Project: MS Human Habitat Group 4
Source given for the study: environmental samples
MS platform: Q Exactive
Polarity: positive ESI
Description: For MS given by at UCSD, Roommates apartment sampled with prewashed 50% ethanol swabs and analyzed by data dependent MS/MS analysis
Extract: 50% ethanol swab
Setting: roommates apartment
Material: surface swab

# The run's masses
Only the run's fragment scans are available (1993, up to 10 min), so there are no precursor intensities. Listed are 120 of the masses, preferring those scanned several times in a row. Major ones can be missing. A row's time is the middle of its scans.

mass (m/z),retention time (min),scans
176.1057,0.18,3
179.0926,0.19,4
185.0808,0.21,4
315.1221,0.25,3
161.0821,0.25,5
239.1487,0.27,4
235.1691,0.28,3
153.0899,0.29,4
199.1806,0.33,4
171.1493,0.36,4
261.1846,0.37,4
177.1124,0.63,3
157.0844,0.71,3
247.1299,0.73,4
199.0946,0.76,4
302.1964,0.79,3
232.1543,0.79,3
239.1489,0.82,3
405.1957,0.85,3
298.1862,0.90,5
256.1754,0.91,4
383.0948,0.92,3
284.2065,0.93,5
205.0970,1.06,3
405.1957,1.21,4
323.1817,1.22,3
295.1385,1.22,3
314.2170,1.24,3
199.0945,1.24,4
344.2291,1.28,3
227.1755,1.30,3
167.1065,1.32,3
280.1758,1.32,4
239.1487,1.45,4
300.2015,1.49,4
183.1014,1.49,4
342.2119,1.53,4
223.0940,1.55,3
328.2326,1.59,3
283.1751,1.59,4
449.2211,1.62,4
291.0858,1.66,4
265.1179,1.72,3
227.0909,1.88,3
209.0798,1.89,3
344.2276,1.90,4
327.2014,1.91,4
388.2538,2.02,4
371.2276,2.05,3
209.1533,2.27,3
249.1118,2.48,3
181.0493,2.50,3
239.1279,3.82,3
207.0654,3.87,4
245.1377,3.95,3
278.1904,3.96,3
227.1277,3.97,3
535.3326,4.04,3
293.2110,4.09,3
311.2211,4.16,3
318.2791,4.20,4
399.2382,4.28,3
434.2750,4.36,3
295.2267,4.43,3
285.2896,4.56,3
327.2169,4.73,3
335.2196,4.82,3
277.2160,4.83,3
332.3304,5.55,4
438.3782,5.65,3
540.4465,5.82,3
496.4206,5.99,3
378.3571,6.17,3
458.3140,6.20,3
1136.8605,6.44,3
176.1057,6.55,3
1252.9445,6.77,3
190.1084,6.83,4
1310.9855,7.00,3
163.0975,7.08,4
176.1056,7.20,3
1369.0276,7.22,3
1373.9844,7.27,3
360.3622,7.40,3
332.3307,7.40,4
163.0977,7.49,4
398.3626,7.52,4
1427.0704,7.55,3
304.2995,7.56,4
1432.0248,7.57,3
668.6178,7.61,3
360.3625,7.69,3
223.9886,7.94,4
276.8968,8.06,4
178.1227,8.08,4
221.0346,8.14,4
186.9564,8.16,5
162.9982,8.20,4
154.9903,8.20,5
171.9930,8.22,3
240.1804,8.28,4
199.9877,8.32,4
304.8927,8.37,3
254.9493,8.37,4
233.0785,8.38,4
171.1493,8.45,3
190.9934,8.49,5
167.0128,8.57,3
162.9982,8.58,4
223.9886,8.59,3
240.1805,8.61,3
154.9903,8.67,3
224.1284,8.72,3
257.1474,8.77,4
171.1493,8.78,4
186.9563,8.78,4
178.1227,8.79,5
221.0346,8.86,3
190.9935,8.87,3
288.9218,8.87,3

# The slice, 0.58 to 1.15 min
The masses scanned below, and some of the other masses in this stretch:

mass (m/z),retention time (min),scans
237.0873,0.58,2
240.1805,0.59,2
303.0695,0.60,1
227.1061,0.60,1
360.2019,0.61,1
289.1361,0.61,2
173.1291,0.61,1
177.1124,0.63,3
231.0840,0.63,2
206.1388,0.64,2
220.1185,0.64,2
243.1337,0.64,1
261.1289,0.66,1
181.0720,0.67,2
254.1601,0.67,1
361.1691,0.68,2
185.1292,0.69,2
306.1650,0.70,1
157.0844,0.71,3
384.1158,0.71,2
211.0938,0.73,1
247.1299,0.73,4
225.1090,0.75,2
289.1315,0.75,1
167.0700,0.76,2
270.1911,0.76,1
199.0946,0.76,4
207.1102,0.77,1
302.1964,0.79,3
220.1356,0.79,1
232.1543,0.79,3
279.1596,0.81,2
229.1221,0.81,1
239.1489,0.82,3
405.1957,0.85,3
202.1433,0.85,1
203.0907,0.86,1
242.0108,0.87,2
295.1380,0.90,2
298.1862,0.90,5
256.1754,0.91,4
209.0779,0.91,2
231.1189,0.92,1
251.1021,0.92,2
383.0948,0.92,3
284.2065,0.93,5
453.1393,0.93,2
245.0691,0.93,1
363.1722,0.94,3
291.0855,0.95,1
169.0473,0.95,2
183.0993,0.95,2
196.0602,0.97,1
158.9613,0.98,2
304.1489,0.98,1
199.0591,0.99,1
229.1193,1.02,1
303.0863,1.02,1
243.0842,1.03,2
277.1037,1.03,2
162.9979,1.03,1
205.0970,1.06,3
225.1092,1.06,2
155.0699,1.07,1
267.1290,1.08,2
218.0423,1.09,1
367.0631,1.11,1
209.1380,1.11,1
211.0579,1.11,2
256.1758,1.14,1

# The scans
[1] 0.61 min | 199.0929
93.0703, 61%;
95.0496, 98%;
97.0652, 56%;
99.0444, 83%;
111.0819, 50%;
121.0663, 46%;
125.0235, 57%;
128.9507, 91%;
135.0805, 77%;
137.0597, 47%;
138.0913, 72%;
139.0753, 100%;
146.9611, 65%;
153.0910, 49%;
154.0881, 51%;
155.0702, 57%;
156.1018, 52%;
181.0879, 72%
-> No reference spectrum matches. No confident formula.

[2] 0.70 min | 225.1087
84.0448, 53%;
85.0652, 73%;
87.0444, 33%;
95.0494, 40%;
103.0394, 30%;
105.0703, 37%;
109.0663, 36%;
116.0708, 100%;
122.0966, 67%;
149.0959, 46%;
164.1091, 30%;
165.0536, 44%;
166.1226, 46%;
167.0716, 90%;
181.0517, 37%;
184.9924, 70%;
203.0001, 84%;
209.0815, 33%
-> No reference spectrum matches. No confident formula. Small ions: 116.0708 C5H10NO2+, 103.0394 C4H7O3+, 87.0444 C4H7O2+, 85.0652 C5H9O+.

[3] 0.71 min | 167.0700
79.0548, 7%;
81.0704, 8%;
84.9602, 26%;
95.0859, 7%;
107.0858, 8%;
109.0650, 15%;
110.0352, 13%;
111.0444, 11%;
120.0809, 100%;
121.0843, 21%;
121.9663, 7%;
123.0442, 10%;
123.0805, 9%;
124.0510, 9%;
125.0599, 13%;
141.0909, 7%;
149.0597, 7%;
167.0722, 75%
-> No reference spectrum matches. No confident formula. Neutral losses: C2H2O to 125.0599. Small ions: 125.0599 C7H9O2+, 123.0442 C7H7O2+, 111.0444 C6H7O2+, 109.0650 C7H9O+, 107.0858 C8H11+, 95.0859 C7H11+, 81.0704 C6H9+, 79.0548 C6H7+.

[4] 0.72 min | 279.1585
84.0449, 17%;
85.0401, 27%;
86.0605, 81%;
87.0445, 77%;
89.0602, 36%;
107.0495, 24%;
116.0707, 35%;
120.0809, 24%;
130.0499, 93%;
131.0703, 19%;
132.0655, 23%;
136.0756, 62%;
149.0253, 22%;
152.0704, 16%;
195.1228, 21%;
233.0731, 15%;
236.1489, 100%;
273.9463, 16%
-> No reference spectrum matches. No confident formula. Small ions: 120.0809 C8H10N+, 116.0707 C5H10NO2+, 107.0495 C7H7O+, 89.0602 C4H9O2+, 87.0445 C4H7O2+, 86.0605 C4H8NO+, 85.0401 C3H5N2O+, 84.0449 C4H6NO+.

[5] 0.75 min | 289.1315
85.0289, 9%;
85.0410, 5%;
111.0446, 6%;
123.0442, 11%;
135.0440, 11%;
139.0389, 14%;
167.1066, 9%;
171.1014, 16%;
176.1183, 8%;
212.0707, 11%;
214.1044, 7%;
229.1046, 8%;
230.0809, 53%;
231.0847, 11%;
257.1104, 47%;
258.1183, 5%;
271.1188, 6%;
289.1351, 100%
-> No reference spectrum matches. No confident formula. Small ions: 123.0442 C7H7O2+, 111.0446 C6H7O2+, 85.0289 C4H5O2+.

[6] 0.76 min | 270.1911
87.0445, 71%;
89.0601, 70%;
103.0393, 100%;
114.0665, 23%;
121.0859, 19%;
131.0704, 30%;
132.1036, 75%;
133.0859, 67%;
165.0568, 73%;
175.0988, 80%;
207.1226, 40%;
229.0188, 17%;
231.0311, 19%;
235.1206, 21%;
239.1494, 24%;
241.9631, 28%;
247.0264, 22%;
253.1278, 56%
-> Likely formula C11H24O6 ([M+NH4]+, ion C11H28NO6+).

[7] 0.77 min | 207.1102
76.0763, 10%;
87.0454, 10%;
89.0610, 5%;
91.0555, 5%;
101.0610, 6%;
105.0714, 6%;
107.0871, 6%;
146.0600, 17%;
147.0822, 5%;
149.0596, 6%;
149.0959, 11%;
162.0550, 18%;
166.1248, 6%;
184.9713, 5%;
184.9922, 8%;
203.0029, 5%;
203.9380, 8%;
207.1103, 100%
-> The ion is C9H16N2NaO2+. Another ion of the same compound would help confirm this.

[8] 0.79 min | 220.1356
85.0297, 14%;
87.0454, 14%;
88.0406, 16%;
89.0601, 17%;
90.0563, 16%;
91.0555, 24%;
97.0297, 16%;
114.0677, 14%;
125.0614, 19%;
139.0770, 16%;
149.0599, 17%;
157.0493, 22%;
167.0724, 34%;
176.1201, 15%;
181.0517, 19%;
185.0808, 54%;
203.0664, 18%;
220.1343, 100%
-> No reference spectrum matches. No confident formula. Small ions: 89.0601 C4H9O2+.

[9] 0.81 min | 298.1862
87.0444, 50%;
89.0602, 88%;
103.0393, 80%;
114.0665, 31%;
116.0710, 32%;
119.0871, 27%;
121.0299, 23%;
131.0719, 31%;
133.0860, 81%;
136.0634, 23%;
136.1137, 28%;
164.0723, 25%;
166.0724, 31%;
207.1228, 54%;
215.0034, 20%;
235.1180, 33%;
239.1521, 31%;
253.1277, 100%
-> Best ion formula, uncertain: C12H28NO7+. (p = 0.59).
Assigned peaks:
87.0444 C4H7O2+
89.0602 C4H9O2+
103.0393 C4H7O3+
207.1228 C9H19O5+ (loss of C3H9NO2)
235.1180 C10H19O6+
253.1277 C10H21O7+ (loss of C2H7N)

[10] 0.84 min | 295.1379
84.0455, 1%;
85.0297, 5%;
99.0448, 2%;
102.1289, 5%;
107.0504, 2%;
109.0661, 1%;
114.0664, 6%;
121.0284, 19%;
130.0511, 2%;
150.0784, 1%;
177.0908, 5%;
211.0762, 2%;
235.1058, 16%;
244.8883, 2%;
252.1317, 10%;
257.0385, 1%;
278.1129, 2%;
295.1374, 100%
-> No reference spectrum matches. No confident formula. Neutral losses: NH3 to 278.1129, HNCO to 252.1317. Small ions: 99.0448 C5H7O2+.

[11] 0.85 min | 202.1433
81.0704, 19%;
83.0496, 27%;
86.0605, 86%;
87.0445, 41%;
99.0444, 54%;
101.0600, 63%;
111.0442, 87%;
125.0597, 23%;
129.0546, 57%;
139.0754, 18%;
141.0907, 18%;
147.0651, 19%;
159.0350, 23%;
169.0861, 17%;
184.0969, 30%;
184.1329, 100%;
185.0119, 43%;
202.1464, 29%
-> Likely formula C10H19NO3 ([M+H]+, ion C10H20NO3+). (p = 0.89).
Assigned peaks:
81.0704 C6H9+
83.0496 C5H7O+
86.0605 C4H8NO+
87.0445 C4H7O2+
99.0444 C5H7O2+
101.0600 C5H9O2+
111.0442 C6H7O2+
125.0597 C7H9O2+
129.0546 C6H9O3+ (loss of C4H11N)
139.0754 C8H11O2+
141.0907 C8H13O2+ (loss of C2H7NO)
184.1329 C10H18NO2+ (loss of H2O)

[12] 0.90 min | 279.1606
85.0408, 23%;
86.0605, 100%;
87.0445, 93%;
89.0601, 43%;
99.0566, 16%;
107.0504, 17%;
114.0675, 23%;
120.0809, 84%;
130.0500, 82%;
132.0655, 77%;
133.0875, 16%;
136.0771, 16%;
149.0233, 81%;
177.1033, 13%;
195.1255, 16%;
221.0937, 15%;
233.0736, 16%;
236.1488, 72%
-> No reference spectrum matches. No confident formula. Small ions: 120.0809 C8H10N+, 89.0601 C4H9O2+, 87.0445 C4H7O2+, 86.0605 C4H8NO+.

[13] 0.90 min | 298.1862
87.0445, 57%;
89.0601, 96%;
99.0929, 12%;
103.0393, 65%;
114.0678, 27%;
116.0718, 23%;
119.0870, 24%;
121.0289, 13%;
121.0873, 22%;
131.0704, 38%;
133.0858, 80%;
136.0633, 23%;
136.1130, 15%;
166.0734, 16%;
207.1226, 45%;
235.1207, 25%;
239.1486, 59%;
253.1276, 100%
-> Best ion formula, uncertain: C12H28NO7+. (p = 0.59).
Assigned peaks:
87.0445 C4H7O2+
89.0601 C4H9O2+
103.0393 C4H7O3+
121.0289 C7H5O2+
131.0704 C6H11O3+
207.1226 C9H19O5+ (loss of C3H9NO2)
239.1486 C10H23O6+ (loss of C2H5NO)
253.1276 C10H21O7+ (loss of C2H7N)

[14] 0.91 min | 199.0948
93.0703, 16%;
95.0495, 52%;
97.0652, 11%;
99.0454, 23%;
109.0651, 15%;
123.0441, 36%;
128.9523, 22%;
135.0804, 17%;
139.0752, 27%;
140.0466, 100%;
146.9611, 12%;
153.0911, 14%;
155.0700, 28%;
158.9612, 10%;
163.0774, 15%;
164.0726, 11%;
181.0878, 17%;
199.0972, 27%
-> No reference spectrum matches. No confident formula. Neutral losses: C2H4O2 to 139.0752. Small ions: 109.0651 C7H9O+.

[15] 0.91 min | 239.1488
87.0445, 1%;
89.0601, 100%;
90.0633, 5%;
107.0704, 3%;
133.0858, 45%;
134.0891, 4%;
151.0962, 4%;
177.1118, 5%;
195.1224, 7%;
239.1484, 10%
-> The ion is C10H23O6+. (p = 1.00). Likely class: Organooxygen compounds. May be an in-source fragment.
Assigned peaks:
89.0601 C4H9O2+
195.1224 C8H19O5+ (loss of C2H4O)
239.1484 C10H23O6+ precursor

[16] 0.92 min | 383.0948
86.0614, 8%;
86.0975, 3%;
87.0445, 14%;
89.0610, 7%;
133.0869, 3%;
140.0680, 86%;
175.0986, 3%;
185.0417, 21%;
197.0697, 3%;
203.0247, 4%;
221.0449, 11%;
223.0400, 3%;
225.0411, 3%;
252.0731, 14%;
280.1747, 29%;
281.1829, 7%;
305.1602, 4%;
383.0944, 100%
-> The ion is C15H20NaO10+. This scan alone may not settle the call.

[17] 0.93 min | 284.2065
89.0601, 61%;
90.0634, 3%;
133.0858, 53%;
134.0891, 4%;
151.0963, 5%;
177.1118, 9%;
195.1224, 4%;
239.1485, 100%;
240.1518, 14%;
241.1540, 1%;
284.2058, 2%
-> [M+NH4]+ of C12H26O6; best candidate, uncertain: 3,6,9,12,15-Pentaoxaheptadecan-1-ol, CCOCCOCCOCCOCCOCCO. (p = 0.55). Likely class: Organooxygen compounds.
Assigned peaks:
89.0601 C4H9O2+
151.0963 C6H15O4+
195.1224 C8H19O5+ (loss of C4H11NO)
239.1485 C10H23O6+ (loss of C2H7N)
284.2058 C12H30NO6+ precursor
Candidates for C12H26O6 [M+NH4]+, with the chance of each:
3,6,9,12,15-Pentaoxaheptadecan-1-ol, CCOCCOCCOCCOCCOCCO 0.55
none of these 0.45

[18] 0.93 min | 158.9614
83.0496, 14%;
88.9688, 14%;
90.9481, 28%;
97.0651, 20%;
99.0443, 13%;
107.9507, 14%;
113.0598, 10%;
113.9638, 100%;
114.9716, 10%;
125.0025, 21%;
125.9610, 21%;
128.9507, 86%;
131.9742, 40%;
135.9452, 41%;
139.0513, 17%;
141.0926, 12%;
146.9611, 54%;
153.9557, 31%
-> Likely salt cluster ion. (p = 0.80)

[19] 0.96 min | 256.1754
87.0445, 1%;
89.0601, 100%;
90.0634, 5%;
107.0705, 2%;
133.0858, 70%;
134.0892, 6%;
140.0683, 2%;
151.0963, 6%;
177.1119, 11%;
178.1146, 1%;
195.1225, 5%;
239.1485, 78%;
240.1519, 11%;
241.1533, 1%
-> C10H22O6, seen as [M+NH4]+; assigned to pentaethylene glycol, OCCOCCOCCOCCOCCO. (p = 0.91). Likely class: Organooxygen compounds.
Assigned peaks:
89.0601 C4H9O2+ (piece *CCOCCO)
151.0963 C6H15O4+ (piece *OCCOCCOCCO)
195.1225 C8H19O5+ (piece *OCCOCCOCCOCCO)
239.1485 C10H23O6+ (loss of NH3)
Candidates for C10H22O6 [M+NH4]+, with the chance of each:
pentaethylene glycol, OCCOCCOCCOCCOCCO 0.91
none of these 0.09

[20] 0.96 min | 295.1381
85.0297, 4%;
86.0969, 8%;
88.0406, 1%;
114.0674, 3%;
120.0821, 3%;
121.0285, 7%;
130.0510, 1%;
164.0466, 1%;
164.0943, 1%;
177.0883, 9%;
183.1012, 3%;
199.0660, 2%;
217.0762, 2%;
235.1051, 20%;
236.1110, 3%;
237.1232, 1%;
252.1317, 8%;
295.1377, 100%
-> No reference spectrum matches. No confident formula. Neutral losses: HNCO to 252.1317. Small ions: 86.0969 C5H12N+.

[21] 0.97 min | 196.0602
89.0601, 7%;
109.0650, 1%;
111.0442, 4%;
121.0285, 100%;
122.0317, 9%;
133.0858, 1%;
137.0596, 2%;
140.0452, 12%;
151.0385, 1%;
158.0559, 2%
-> Best ion formula, uncertain: C9H10NO4+. This spectrum alone may not be enough to confirm it. (p = 0.79).
Assigned peaks:
121.0285 C7H5O2+ (loss of C2H5NO2)

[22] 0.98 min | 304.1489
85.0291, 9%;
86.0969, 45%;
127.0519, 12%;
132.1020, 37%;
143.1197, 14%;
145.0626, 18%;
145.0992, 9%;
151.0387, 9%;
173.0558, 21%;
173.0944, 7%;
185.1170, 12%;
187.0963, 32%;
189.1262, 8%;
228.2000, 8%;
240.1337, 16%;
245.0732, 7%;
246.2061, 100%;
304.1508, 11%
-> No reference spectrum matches. No confident formula. Neutral losses: CH2O2 + H2O to 240.1337. Small ions: 173.0558 C6H9N2O4+, 132.1020 C6H14NO2+, 86.0969 C5H12N+, 85.0291 C4H5O2+.

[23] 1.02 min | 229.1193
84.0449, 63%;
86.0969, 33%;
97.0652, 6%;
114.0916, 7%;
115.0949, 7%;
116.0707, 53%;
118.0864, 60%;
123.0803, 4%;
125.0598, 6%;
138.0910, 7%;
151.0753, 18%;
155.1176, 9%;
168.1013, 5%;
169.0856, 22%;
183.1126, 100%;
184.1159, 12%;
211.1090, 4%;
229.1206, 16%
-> [M+H]+ of C10H16N2O4. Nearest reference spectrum Pyroglutamylvaline, CC(C)C(NC(=O)C1CCC(=O)N1)C(=O)O; the fit is partial, so an isomer is as likely. Compound class: Organic acids and derivatives > Carboxylic acids and derivatives.
Assigned peaks:
84.0449 C4H6NO+
86.0969 C5H12N+
116.0707 C5H10NO2+
118.0864 C5H12NO2+
138.0910 C8H12NO+ (loss of C2H5NO3)
155.1176 C8H15N2O+ (loss of C2H2O3)
183.1126 C9H15N2O2+ (loss of CH2O2)
229.1206 C10H17N2O4+ precursor

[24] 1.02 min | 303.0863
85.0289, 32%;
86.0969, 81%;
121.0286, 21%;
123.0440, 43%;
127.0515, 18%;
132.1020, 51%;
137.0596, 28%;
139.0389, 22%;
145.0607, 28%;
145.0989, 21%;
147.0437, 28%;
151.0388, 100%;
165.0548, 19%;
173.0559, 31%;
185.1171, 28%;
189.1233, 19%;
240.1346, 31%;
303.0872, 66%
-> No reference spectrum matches. Formula candidates: C8H21N2O6P2+ 0.19. Small ions: 145.0607 C5H9N2O3+, 86.0969 C5H12N+, 85.0289 C4H5O2+.

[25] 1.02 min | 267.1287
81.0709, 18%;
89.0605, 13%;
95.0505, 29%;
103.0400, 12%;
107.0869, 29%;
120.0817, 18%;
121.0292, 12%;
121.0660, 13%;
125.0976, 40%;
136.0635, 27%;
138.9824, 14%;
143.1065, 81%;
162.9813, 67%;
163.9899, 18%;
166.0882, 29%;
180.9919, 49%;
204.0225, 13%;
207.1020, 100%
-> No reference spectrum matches. No confident formula. Small ions: 120.0817 C8H10N+, 89.0605 C4H9O2+.

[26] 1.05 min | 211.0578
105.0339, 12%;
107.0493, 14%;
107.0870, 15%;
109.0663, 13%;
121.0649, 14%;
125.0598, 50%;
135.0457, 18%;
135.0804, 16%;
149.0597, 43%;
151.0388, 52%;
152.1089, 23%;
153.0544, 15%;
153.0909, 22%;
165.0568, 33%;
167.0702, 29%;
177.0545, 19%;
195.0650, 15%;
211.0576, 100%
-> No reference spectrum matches. No confident formula. Small ions: 125.0598 C7H9O2+.

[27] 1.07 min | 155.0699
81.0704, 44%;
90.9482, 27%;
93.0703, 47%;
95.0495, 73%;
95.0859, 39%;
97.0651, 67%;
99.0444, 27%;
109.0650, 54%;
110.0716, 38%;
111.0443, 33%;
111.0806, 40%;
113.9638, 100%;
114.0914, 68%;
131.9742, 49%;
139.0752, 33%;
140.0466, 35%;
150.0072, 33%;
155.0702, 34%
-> Likely formula C8H10O3 ([M+H]+, ion C8H11O3+). (p = 0.77).
Assigned peaks:
81.0704 C6H9+ (loss of C2H2O3)
93.0703 C7H9+ (loss of CH2O3)
95.0495 C6H7O+ (loss of C2H4O2)
97.0651 C6H9O+ (loss of C2H2O2)
99.0444 C5H7O2+ (loss of C3H4O)
109.0650 C7H9O+ (loss of CH2O2)
111.0443 C6H7O2+ (loss of C2H4O)
111.0806 C7H11O+ (loss of CO2)
140.0466 C7H8O3+•
155.0702 C8H11O3+ precursor

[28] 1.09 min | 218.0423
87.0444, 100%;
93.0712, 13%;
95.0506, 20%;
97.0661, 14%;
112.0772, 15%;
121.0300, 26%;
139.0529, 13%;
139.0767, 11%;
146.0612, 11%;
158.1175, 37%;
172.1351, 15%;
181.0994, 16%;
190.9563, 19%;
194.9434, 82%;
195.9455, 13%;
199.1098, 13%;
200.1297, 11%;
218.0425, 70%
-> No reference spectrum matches. No confident formula. Small ions: 87.0444 C4H7O2+.

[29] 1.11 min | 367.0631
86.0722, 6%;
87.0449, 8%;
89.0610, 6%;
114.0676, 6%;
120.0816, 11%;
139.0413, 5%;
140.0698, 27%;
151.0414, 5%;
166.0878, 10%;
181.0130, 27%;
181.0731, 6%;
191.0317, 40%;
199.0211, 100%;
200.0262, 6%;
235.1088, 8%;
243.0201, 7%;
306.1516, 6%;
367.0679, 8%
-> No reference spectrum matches. No confident formula. Neutral losses: C6H8O6 to 191.0317. Small ions: 120.0816 C8H10N+, 87.0449 C4H7O2+.

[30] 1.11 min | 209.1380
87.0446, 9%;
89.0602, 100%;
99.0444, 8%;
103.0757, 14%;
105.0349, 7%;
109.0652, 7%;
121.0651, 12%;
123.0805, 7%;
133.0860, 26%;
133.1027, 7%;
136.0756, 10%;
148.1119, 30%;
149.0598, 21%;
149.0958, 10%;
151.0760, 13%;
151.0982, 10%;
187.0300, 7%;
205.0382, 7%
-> Likely formula C9H20O5 ([M+H]+, ion C9H21O5+). (p = 0.90).
Assigned peaks:
87.0446 C4H7O2+
89.0602 C4H9O2+
99.0444 C5H7O2+
103.0757 C5H11O2+
109.0652 C7H9O+
121.0651 C8H9O+
123.0805 C8H11O+
Candidates for C9H20O5 [M+H]+, with the chance of each:
COCCOCCOCCOCCO 0.17
3-[2-[2-(2-hydroxyethoxy)ethoxy]ethoxy]propan-1-ol, OCCCOCCOCCOCCO (in silico) 0.04
none of these 0.79

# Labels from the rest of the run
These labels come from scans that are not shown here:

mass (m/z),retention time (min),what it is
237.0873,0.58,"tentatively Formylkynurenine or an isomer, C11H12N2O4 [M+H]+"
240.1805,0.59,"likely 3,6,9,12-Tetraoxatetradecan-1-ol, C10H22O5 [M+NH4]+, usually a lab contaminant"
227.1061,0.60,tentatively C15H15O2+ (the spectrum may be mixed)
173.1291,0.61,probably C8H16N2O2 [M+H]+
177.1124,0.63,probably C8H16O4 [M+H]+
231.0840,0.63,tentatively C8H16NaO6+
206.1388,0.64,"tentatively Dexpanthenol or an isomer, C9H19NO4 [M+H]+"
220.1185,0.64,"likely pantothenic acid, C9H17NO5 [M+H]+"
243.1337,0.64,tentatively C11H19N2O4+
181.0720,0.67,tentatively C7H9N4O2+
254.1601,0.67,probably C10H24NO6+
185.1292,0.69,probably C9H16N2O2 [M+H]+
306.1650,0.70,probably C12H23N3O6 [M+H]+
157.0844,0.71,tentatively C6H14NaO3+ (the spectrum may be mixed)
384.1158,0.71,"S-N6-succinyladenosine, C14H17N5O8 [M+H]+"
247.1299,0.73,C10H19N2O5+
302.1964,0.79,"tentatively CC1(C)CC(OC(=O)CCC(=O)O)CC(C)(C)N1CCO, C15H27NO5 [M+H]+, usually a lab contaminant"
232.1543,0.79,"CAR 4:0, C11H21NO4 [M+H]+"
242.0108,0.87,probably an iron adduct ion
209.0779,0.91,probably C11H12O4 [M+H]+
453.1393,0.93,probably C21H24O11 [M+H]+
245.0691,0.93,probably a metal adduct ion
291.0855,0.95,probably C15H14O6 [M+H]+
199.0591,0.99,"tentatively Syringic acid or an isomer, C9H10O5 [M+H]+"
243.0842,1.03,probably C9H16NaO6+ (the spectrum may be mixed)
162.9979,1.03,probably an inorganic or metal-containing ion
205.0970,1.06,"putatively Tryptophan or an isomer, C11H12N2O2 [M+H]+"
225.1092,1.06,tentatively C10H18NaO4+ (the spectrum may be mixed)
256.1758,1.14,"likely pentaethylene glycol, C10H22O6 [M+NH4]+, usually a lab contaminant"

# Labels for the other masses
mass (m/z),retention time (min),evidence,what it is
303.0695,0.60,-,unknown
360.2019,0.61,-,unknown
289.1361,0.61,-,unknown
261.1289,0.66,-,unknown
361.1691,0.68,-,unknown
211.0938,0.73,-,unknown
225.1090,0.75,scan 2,unknown
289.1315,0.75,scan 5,unknown
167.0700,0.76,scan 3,unknown
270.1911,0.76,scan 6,probably C11H24O6 [M+NH4]+
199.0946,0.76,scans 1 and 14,unknown
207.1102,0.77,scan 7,probably C9H16N2NaO2+
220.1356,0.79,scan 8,unknown
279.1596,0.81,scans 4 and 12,unknown
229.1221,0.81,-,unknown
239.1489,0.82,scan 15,C10H23O6+
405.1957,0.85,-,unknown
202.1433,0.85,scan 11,probably C10H19NO3 [M+H]+
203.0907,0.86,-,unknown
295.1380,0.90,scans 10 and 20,unknown
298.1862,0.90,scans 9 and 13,tentatively C12H28NO7+
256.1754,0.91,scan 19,"pentaethylene glycol, C10H22O6 [M+NH4]+, usually a lab contaminant"
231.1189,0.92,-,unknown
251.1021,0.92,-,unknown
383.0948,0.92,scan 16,probably C15H20NaO10+
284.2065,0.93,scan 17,"tentatively 3,6,9,12,15-Pentaoxaheptadecan-1-ol, C12H26O6 [M+NH4]+, usually a lab contaminant"
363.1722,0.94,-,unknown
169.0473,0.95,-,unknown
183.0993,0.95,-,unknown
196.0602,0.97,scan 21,tentatively C9H10NO4+
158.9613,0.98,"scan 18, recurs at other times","probably a salt cluster ion (perhaps background, or a peak's tail)"
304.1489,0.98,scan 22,unknown
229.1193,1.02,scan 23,"tentatively Pyroglutamylvaline or an isomer, C10H16N2O4 [M+H]+"
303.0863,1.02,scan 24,unknown
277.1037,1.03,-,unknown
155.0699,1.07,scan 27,probably C8H10O3 [M+H]+
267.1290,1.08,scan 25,unknown
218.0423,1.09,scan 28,unknown
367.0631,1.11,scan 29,unknown
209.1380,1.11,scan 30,probably C9H20O5 [M+H]+
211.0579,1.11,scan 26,unknown